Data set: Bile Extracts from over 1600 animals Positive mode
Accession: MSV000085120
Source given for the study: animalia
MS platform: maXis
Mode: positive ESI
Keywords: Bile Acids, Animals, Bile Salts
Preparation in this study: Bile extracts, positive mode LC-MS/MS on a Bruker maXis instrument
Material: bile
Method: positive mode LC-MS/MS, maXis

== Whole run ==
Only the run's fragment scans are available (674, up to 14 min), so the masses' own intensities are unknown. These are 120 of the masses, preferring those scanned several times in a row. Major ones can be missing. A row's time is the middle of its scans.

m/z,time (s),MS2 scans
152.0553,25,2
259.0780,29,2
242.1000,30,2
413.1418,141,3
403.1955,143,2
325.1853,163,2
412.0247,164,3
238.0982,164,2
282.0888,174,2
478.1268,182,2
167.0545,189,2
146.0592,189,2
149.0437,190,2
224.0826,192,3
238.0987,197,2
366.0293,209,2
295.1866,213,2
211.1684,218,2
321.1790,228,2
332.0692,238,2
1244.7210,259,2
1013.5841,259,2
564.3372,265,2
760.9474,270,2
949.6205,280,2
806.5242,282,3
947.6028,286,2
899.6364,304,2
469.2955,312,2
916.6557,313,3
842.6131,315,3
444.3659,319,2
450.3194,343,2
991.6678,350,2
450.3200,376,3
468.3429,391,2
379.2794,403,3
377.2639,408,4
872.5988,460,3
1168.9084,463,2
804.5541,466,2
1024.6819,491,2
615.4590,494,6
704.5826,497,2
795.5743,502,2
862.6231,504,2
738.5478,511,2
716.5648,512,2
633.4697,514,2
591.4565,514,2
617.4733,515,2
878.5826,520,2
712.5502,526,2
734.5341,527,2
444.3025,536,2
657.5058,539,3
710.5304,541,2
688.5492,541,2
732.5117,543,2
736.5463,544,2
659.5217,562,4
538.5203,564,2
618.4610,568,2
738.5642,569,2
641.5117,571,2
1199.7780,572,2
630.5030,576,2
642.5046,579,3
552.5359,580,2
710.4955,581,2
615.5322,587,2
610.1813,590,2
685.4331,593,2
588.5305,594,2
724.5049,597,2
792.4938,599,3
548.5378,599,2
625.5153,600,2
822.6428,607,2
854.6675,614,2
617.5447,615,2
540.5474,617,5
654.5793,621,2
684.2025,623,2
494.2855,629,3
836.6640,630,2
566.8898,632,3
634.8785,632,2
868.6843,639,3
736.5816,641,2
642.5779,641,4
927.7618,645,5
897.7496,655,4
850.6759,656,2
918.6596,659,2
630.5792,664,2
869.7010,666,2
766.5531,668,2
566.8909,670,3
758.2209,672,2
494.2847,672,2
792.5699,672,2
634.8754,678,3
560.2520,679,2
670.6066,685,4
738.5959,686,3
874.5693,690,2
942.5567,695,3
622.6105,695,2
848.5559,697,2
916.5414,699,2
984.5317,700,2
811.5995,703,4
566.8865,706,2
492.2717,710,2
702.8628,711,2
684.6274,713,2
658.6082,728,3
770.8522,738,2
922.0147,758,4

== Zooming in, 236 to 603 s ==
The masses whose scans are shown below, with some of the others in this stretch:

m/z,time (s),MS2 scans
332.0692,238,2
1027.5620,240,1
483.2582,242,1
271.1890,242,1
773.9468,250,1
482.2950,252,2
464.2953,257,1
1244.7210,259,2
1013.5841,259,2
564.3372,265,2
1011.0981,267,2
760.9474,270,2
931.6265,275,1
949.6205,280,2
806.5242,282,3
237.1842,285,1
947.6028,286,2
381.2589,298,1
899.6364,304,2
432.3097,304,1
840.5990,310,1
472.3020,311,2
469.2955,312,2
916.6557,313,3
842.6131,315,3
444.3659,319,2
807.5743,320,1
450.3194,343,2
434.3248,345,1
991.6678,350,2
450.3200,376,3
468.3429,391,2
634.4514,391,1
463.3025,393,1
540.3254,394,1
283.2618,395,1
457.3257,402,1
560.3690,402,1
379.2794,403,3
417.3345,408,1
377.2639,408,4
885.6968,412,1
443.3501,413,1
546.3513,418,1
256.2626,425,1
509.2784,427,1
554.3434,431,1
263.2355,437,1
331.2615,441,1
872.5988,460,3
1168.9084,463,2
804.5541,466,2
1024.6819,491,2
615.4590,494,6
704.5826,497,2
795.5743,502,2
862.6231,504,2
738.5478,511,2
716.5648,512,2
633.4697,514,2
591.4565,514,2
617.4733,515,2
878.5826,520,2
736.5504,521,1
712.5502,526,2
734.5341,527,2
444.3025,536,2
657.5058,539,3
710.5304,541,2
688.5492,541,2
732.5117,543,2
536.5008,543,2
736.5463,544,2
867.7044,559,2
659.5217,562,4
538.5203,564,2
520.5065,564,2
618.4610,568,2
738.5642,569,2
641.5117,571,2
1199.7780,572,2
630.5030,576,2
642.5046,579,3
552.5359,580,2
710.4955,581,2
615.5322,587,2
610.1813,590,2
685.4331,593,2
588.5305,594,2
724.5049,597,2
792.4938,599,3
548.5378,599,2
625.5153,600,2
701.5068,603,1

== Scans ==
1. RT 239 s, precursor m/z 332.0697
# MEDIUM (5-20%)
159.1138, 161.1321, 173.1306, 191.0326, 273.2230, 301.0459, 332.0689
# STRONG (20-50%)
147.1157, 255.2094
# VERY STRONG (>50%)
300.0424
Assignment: Tentatively COC(=O)Nc1nc2ccc(S(=O)(=O)c3ccccc3)cc2[nH]1 (C15H13N3O4S, [M+H]+). Much of the strong signal is not assigned to this ion.

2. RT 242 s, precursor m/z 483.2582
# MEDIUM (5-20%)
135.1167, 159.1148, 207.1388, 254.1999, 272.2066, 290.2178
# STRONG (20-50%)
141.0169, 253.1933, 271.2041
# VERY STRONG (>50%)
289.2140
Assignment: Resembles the [M+H-H2O]+ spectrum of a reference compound (CC(CC(=O)O)C1CCC2C3C(O)CC4CC(OC5OC(C(=O)O)C(O)C(O)C5O)CCC4(C)C3CCC12C, m/z 537.3058); the precursor differs by -C4H6. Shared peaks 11, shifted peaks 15. Ion formula C25H39O9+. Treat the relationship as a lead only.
Fragment ions: 289.2140: C19H29O2+; 271.2041: C19H27O+; 253.1933: C19H25+; 141.0169: C6H5O4+; 135.1167: C10H15+

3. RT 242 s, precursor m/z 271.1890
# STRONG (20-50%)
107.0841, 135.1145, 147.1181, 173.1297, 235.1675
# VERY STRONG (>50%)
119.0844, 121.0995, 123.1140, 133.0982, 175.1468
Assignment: Ion C15H27O4+, likely [M+H]+ of C15H26O4; structure open. Much of the strong signal is not assigned to this ion.

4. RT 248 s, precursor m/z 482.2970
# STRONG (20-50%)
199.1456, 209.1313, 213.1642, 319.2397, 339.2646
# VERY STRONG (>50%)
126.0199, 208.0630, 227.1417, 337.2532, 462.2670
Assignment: No annotation.

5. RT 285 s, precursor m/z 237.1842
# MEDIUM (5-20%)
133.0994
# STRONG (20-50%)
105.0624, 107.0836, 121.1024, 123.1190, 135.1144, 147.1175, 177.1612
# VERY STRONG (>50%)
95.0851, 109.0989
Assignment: Tentative composition C15H25O2+. This spectrum alone may not be enough to confirm it. Much of the strong signal is not assigned to this ion.

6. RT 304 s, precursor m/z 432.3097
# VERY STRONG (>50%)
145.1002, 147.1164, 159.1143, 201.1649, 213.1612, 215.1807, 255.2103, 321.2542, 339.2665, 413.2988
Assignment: Ion formula C26H42NO4+; adduct and structure open. May be an in-source fragment.

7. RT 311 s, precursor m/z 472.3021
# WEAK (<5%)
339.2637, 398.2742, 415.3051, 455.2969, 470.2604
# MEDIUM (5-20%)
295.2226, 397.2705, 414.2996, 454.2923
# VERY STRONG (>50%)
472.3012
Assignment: Tentatively glycodeoxycholic acid, CC(CCC(=O)NCC(=O)O)C1CCC2C3CCC4CC(O)CCC4(C)C3CC(O)C12C (C26H43NO5, [M+Na]+). Estimated probability 0.59. Likely class: Steroids and steroid derivatives.
Fragment ions: 472.3012: precursor; 454.2923: C26H41NNaO4+; 414.2996: C26H40NO3+; 397.2705: C24H38NaO3+; 339.2637: C22H36NaO+; 295.2226: C16H32NaO3+
Ranked candidates for C26H43NO5 [M+Na]+: glycodeoxycholic acid, CC(CCC(=O)NCC(=O)O)C1CCC2C3CCC4CC(O)CCC4(C)C3CC(O)C12C: 0.59; CC(CCC(=O)NCC(=O)O)C1CCC2C3C(O)CC4CCCCC4(C)C3CC(O)C12C (in silico): 0.03; not listed: 0.38

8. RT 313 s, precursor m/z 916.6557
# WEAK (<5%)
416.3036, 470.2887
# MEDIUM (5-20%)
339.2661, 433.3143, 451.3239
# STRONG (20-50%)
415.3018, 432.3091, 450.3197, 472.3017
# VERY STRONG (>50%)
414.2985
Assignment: Tentative composition C52H90N3O10+. This ion alone may not settle the call. Estimated probability 0.74.
Fragment ions: 450.3197: C26H44NO5+; 432.3091: C26H42NO4+; 414.2985: C26H40NO3+; 339.2661: C24H35O+

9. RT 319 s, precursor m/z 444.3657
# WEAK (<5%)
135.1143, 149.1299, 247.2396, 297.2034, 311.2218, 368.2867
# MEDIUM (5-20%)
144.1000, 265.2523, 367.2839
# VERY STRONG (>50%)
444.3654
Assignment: Unassigned.

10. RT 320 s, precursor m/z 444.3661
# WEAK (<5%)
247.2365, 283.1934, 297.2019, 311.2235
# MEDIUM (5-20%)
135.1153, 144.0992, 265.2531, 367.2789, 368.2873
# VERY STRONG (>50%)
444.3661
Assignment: Unknown.

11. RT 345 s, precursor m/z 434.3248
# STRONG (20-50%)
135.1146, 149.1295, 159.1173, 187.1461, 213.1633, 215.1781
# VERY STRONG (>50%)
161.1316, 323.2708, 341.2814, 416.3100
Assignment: Ion formula C26H44NO4+; adduct and structure open. Estimated probability 1.00. Likely class: Steroids and steroid derivatives.
Fragment ions: 341.2814: C24H37O+; 323.2708: C24H35+; 215.1781: C16H23+; 213.1633: C16H21+; 187.1461: C14H19+; 161.1316: C12H17+; 159.1173: C12H15+

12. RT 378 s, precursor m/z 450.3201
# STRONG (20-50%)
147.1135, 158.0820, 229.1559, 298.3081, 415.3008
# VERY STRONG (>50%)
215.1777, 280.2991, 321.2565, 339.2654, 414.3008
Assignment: [M+H]+ of C26H43NO5, probably Glycoursodeoxycholic acid, CC(CCC(=O)NCC(=O)O)C1CCC2C3C(O)CC4CC(O)CCC4(C)C3CCC12C. Estimated probability 0.79. Likely class: Steroids and steroid derivatives.
Fragment ions: 414.3008: C26H40NO3+; 339.2654: C24H35O+; 321.2565: C24H33+; 298.3081: C19H40NO+; 280.2991: C19H38N+; 215.1777: C16H23+
Ranked candidates for C26H43NO5 [M+H]+: Glycoursodeoxycholic acid, CC(CCC(=O)NCC(=O)O)C1CCC2C3C(O)CC4CC(O)CCC4(C)C3CCC12C: 0.79; glycodeoxycholic acid, CC(CCC(=O)NCC(=O)O)C1CCC2C3CCC4CC(O)CCC4(C)C3CC(O)C12C: 0.03; not listed: 0.18

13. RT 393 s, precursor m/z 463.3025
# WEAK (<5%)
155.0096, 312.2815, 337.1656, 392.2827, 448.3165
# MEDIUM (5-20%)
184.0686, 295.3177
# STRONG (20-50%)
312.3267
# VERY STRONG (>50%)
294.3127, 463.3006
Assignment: Tentative composition C25H44NaO6+. This ion alone may not settle the call.

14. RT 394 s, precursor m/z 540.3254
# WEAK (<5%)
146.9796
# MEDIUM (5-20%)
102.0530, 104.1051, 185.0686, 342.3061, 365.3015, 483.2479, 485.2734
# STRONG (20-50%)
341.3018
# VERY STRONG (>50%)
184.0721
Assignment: Tentative composition C25H51NO9P+. Estimated probability 0.54. Likely class: Glycerophospholipids.
Fragment ions: 365.3015: C23H41O3+; 341.3018: C21H41O3+; 184.0721: C5H15NO4P+
Ranked candidates for C25H50NO9P [M+H]+: CCCCCCCCCCCCCCCCCC(=O)OCC(O)COP(=O)(O)OCC(NC)C(=O)O: 0.08; CCCCCCCCCCCCCCCCCC(=O)OCC(O)COP(=O)(O)OC(C)C(N)C(=O)O: 0.07; not listed: 0.85

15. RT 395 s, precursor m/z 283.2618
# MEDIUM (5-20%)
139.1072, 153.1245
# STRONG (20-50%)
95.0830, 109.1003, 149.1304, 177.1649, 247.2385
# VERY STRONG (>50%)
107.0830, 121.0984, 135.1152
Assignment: Ion formula C18H35O2+; adduct and structure open. This scan alone may not settle the call. Much of the strong signal is not assigned to this ion.

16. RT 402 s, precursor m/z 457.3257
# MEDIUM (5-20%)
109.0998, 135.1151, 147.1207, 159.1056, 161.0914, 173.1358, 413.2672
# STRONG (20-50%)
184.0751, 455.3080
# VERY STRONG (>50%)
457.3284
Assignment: No annotation.

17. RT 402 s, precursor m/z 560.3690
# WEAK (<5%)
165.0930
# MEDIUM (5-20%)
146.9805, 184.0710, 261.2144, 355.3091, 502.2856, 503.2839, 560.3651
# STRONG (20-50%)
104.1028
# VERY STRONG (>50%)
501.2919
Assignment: A weak lead: LPC 19:0, C27H56NO7P, [M+Na]+. This scan alone may not settle the call. Estimated probability 0.54.
Fragment ions: 560.3651: precursor; 502.2856: C23H46NNaO7P+; 501.2919: C24H47NaO7P+; 146.9805: C2H5NaO4P+

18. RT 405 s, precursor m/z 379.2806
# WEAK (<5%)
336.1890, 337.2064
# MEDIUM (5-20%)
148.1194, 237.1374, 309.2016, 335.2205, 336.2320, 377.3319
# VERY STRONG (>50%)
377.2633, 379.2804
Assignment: Tentative composition C23H39O4+. This scan alone may not settle the call.

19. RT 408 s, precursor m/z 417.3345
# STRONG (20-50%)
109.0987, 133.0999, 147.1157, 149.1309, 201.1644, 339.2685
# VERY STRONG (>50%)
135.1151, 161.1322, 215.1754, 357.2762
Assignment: Tentative composition C27H45O3+. This scan alone may not settle the call. Estimated probability 0.89.
Fragment ions: 357.2762: C24H37O2+; 339.2685: C24H35O+; 201.1644: C15H21+; 161.1322: C12H17+; 149.1309: C11H17+; 147.1157: C11H15+; 135.1151: C10H15+; 133.0999: C10H13+
Ranked candidates for C27H46O4 [M+H-H2O]+: CC(C)OC1CC2CC(O)CCC2(C)C2CCC3(C)C(C(C)CCC(=O)O)CCC3C12: 0.06; CC(C)OC(=O)CCC(C)C1CCC2C3C(O)CC4CC(O)CCC4(C)C3CCC12C: 0.04; CC(C)OC1CCC2(C)C(C1)CC(O)C1C2CCC2(C)C(C(C)CCC(=O)O)CCC12: 0.04; not listed: 0.86

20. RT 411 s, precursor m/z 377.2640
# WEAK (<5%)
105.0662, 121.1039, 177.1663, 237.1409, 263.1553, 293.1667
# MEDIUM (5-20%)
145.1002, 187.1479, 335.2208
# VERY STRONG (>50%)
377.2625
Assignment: Ion formula C21H38NaO4+; adduct and structure open. This ion alone may not settle the call.

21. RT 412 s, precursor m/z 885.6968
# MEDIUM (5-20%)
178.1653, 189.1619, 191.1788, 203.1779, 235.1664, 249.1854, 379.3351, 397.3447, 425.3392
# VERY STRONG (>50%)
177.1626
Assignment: Ion formula C58H93O6+; adduct and structure open. Estimated probability 0.93.
Fragment ions: 425.3392: C29H45O2+; 397.3447: C28H45O+; 379.3351: C28H43+; 249.1854: C16H25O2+; 203.1779: C15H23+; 191.1788: C14H23+; 189.1619: C14H21+; 177.1626: C13H21+

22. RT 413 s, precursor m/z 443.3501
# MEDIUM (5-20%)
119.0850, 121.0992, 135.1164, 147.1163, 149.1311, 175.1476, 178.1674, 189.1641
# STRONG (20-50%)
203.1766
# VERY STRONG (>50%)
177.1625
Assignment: Ion C29H47O3+, likely [M+H]+ of C29H46O3; structure open. Estimated probability 0.84. Likely class: Prenol lipids.
Fragment ions: 189.1641: C14H21+; 177.1625: C13H21+; 175.1476: C13H19+; 149.1311: C11H17+; 147.1163: C11H15+; 135.1164: C10H15+; 119.0850: C9H11+

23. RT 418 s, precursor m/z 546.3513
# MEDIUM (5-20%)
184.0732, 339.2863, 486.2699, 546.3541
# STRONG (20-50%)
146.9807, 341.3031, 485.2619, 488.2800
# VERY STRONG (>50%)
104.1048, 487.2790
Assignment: A weak lead: LPC 18:0, C26H54NO7P, [M+Na]+. Estimated probability 0.52.
Fragment ions: 546.3541: precursor; 487.2790: C23H45NaO7P+; 341.3031: C21H41O3+; 146.9807: C2H5NaO4P+

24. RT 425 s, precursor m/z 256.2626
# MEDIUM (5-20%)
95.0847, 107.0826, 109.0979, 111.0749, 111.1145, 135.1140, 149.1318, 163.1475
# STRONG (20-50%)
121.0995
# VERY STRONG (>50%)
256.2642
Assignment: Tentative composition C16H34NO+.

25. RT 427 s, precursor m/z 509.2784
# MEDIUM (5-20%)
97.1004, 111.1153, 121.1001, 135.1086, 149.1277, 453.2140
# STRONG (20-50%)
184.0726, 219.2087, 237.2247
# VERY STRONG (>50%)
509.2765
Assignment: Losses from the precursor: C4H8 to 453.2140. Low-mass fragments fit 111.1153 C8H15+, 97.1004 C7H13+.

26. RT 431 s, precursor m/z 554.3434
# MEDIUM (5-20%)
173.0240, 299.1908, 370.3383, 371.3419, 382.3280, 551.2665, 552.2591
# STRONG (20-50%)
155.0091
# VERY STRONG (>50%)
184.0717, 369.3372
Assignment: Likely the lipid LPS 20:0 (C26H52NO9P, [M+H]+). Estimated probability 0.78.
Fragment ions: 382.3280: C23H44NO3+; 369.3372: C23H45O3+; 184.0717: C5H15NO4P+; 155.0091: C3H8O5P+

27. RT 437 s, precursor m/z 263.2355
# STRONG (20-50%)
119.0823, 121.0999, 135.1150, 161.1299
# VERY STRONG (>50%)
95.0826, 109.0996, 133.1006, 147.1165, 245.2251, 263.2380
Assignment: Likely the lipid FA 18:2 (C18H32O2, [M+H-H2O]+). Estimated probability 0.71.
Fragment ions: 263.2380: precursor; 245.2251: C18H29+; 147.1165: C11H15+; 133.1006: C10H13+; 121.0999: C9H13+; 109.0996: C8H13+

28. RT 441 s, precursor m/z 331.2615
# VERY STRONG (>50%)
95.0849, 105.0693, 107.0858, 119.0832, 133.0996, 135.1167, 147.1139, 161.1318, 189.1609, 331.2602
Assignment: Ion formula C22H35O2+; adduct and structure open.

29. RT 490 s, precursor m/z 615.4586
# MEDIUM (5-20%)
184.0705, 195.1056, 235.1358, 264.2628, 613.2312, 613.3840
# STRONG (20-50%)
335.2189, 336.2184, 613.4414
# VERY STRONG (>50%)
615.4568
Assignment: Tentative composition C36H64NaO6+. This scan alone may not settle the call.

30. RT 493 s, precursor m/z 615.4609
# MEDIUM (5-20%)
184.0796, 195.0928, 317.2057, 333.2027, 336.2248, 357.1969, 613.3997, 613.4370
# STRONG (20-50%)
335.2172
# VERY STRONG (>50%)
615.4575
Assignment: Tentative composition C36H64NaO6+. This scan alone may not settle the call. Estimated probability 0.75.
Fragment ions: 615.4575: precursor; 335.2172: C18H32NaO4+; 317.2057: C18H30NaO3+

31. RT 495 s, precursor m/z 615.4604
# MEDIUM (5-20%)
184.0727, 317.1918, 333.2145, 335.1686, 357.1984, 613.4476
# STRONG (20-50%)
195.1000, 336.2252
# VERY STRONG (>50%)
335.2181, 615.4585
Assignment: Tentative composition C36H64NaO6+. This scan alone may not settle the call. Estimated probability 0.77.
Fragment ions: 615.4585: precursor; 317.1918: C14H30NaO6+; 195.1000: C11H15O3+

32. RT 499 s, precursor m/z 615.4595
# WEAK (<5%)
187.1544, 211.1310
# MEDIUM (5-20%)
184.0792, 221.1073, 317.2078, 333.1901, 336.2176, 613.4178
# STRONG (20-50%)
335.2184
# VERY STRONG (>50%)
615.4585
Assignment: Tentative composition C36H64NaO6+. This scan alone may not settle the call. Estimated probability 0.77.

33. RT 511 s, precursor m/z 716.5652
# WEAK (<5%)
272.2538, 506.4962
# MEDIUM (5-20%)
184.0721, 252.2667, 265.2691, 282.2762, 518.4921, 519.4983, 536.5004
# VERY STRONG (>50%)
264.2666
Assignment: Likely the lipid HexCer 34:1;O3 (C40H77NO9, [M+H]+). Estimated probability 0.71.
Fragment ions: 536.5004: C34H66NO3+; 518.4921: C34H64NO2+; 282.2762: C18H36NO+; 264.2666: C18H34N+; 252.2667: C17H34N+

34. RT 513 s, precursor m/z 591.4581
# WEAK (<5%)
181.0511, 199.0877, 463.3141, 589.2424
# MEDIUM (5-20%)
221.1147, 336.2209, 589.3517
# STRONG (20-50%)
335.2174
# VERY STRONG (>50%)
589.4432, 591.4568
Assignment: Tentative composition C36H63O6+. This scan alone may not settle the call.

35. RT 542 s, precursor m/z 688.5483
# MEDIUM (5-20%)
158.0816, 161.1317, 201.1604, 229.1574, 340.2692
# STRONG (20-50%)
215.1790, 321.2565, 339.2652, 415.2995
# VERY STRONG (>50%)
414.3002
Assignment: Ion C42H74NO6+, likely [M+H]+ of C42H73NO6; structure open. Estimated probability 0.95. Likely class: Steroids and steroid derivatives.
Fragment ions: 414.3002: C26H40NO3+; 339.2652: C24H35O+; 321.2565: C24H33+; 229.1574: C16H21O+; 215.1790: C16H23+; 161.1317: C12H17+; 158.0816: C7H12NO3+
Ranked candidates for C42H73NO6 [M+H]+: CCCCCCCCCCCCCCCC(=O)OC1CCC2(C)C(CCC3C2CC(O)C2(C)C(C(C)CCC(=O)NCC(=O)O)CCC32)C1: 0.45; not listed: 0.55

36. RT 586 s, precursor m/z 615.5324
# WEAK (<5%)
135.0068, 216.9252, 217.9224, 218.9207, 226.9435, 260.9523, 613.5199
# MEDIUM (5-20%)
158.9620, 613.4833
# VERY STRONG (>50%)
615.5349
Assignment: Tentative composition C38H72NaO4+. This ion alone may not settle the call.

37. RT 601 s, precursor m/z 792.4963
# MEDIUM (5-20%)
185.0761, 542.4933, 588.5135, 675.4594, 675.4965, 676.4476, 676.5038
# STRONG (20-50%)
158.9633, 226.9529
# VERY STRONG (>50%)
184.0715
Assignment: Tentative composition C40H75NO12P+. Estimated probability 0.54. Likely class: Glycerophospholipids.
Fragment ions: 588.5135: C34H70NO6+; 542.4933: C36H64NO2+; 184.0715: C5H15NO4P+

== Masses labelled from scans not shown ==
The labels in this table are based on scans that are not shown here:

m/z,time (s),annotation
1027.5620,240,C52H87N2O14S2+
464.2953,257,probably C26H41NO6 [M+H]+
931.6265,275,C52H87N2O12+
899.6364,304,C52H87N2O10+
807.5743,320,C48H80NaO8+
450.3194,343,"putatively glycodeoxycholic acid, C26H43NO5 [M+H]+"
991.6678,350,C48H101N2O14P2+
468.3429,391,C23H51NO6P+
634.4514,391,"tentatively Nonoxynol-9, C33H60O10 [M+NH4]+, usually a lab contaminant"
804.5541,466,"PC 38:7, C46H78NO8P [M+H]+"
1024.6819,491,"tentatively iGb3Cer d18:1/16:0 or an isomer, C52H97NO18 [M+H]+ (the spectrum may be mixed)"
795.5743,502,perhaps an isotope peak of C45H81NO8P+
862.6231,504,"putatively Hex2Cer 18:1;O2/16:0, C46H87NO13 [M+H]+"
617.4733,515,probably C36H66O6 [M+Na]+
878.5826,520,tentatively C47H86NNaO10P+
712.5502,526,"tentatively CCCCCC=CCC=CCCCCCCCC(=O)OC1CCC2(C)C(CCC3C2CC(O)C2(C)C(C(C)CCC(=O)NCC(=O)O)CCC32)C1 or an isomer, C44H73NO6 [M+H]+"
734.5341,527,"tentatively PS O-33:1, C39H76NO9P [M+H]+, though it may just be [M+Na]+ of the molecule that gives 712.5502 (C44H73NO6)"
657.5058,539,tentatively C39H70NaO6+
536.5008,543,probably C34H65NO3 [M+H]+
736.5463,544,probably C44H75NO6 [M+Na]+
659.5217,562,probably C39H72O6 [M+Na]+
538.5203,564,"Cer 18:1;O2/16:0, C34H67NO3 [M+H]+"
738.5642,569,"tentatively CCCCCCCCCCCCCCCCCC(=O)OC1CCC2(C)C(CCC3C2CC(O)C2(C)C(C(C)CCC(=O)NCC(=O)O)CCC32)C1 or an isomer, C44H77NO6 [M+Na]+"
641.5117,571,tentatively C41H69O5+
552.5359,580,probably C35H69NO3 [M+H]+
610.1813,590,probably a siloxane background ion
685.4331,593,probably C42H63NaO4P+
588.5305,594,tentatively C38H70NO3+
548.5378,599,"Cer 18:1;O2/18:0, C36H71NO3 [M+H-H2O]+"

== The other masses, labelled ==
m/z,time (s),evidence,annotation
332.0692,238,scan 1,"tentatively COC(=O)Nc1nc2ccc(S(=O)(=O)c3ccccc3)cc2[nH]1, C15H13N3O4S [M+H]+ (the spectrum may be mixed)"
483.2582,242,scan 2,C25H39O9+
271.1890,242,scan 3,probably C15H26O4 [M+H]+ (the spectrum may be mixed)
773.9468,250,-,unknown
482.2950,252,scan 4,unknown
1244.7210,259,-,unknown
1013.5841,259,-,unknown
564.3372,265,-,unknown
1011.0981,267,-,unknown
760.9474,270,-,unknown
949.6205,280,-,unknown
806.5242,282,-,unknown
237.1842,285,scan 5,tentatively C15H25O2+ (the spectrum may be mixed)
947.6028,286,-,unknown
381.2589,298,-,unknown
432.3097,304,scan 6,probably C26H42NO4+
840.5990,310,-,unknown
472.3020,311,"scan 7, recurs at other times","tentatively glycodeoxycholic acid, C26H43NO5 [M+Na]+ (perhaps background, or a peak's tail)"
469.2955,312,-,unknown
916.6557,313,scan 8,tentatively C52H90N3O10+
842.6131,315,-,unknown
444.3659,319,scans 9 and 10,unknown
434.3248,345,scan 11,C26H44NO4+
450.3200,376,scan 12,"likely Glycoursodeoxycholic acid, C26H43NO5 [M+H]+"
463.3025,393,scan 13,tentatively C25H44NaO6+
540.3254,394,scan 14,tentatively C25H51NO9P+
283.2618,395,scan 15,probably C18H35O2+ (the spectrum may be mixed)
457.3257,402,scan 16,unknown
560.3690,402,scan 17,"tentatively LPC 19:0, C27H56NO7P [M+Na]+"
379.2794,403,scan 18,tentatively C23H39O4+
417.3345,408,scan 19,tentatively C27H45O3+
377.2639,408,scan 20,probably C21H38NaO4+
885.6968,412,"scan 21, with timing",probably [2M+H]+ of the molecule that gives 443.3501 (C29H46O3)
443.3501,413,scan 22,probably C29H46O3 [M+H]+
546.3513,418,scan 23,"tentatively LPC 18:0, C26H54NO7P [M+Na]+"
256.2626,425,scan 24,tentatively C16H34NO+
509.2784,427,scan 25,unknown
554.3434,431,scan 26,"likely LPS 20:0, C26H52NO9P [M+H]+"
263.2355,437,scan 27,"likely FA 18:2, C18H32O2 [M+H-H2O]+"
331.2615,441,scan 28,probably C22H35O2+
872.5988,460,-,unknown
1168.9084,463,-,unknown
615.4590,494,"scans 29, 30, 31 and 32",tentatively C36H64NaO6+
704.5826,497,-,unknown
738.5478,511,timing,probably [M+Na]+ of the molecule that gives 716.5648 (likely HexCer 34:1;O3)
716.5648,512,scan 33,"likely HexCer 34:1;O3, C40H77NO9 [M+H]+"
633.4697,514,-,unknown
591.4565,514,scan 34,tentatively C36H63O6+
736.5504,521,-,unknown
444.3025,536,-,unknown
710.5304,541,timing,probably [M+Na]+ of the molecule that gives 688.5492 (C42H73NO6)
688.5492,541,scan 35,probably C42H73NO6 [M+H]+
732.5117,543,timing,probably [M+2Na-H]+ of the molecule that gives 688.5492 (C42H73NO6)
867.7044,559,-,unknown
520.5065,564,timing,probably [M+H-H2O]+ of the molecule that gives 538.5203 (Cer 18:1;O2/16:0)
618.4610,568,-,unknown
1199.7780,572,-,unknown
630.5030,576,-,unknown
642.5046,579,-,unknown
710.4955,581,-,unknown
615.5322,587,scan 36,tentatively C38H72NaO4+
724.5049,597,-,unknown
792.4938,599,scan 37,tentatively C40H75NO12P+
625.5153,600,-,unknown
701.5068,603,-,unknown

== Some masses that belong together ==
- At 413 s, 2 masses probably come from one molecule, C29H46O3: 443.3501 [M+H]+ and 885.6968 [2M+H]+.
- At 512 s, 2 masses probably come from one molecule, likely HexCer 34:1;O3 (C40H77NO9): 716.5648 [M+H]+ and 738.5478 [M+Na]+.
- At 541 s, 3 masses probably come from one molecule, C42H73NO6: 688.5492 [M+H]+, 710.5304 [M+Na]+ and 732.5117 [M+2Na-H]+.
- At 564 s, 2 masses probably come from one molecule, Cer 18:1;O2/16:0 (C34H67NO3): 538.5203 [M+H]+ and 520.5065 [M+H-H2O]+.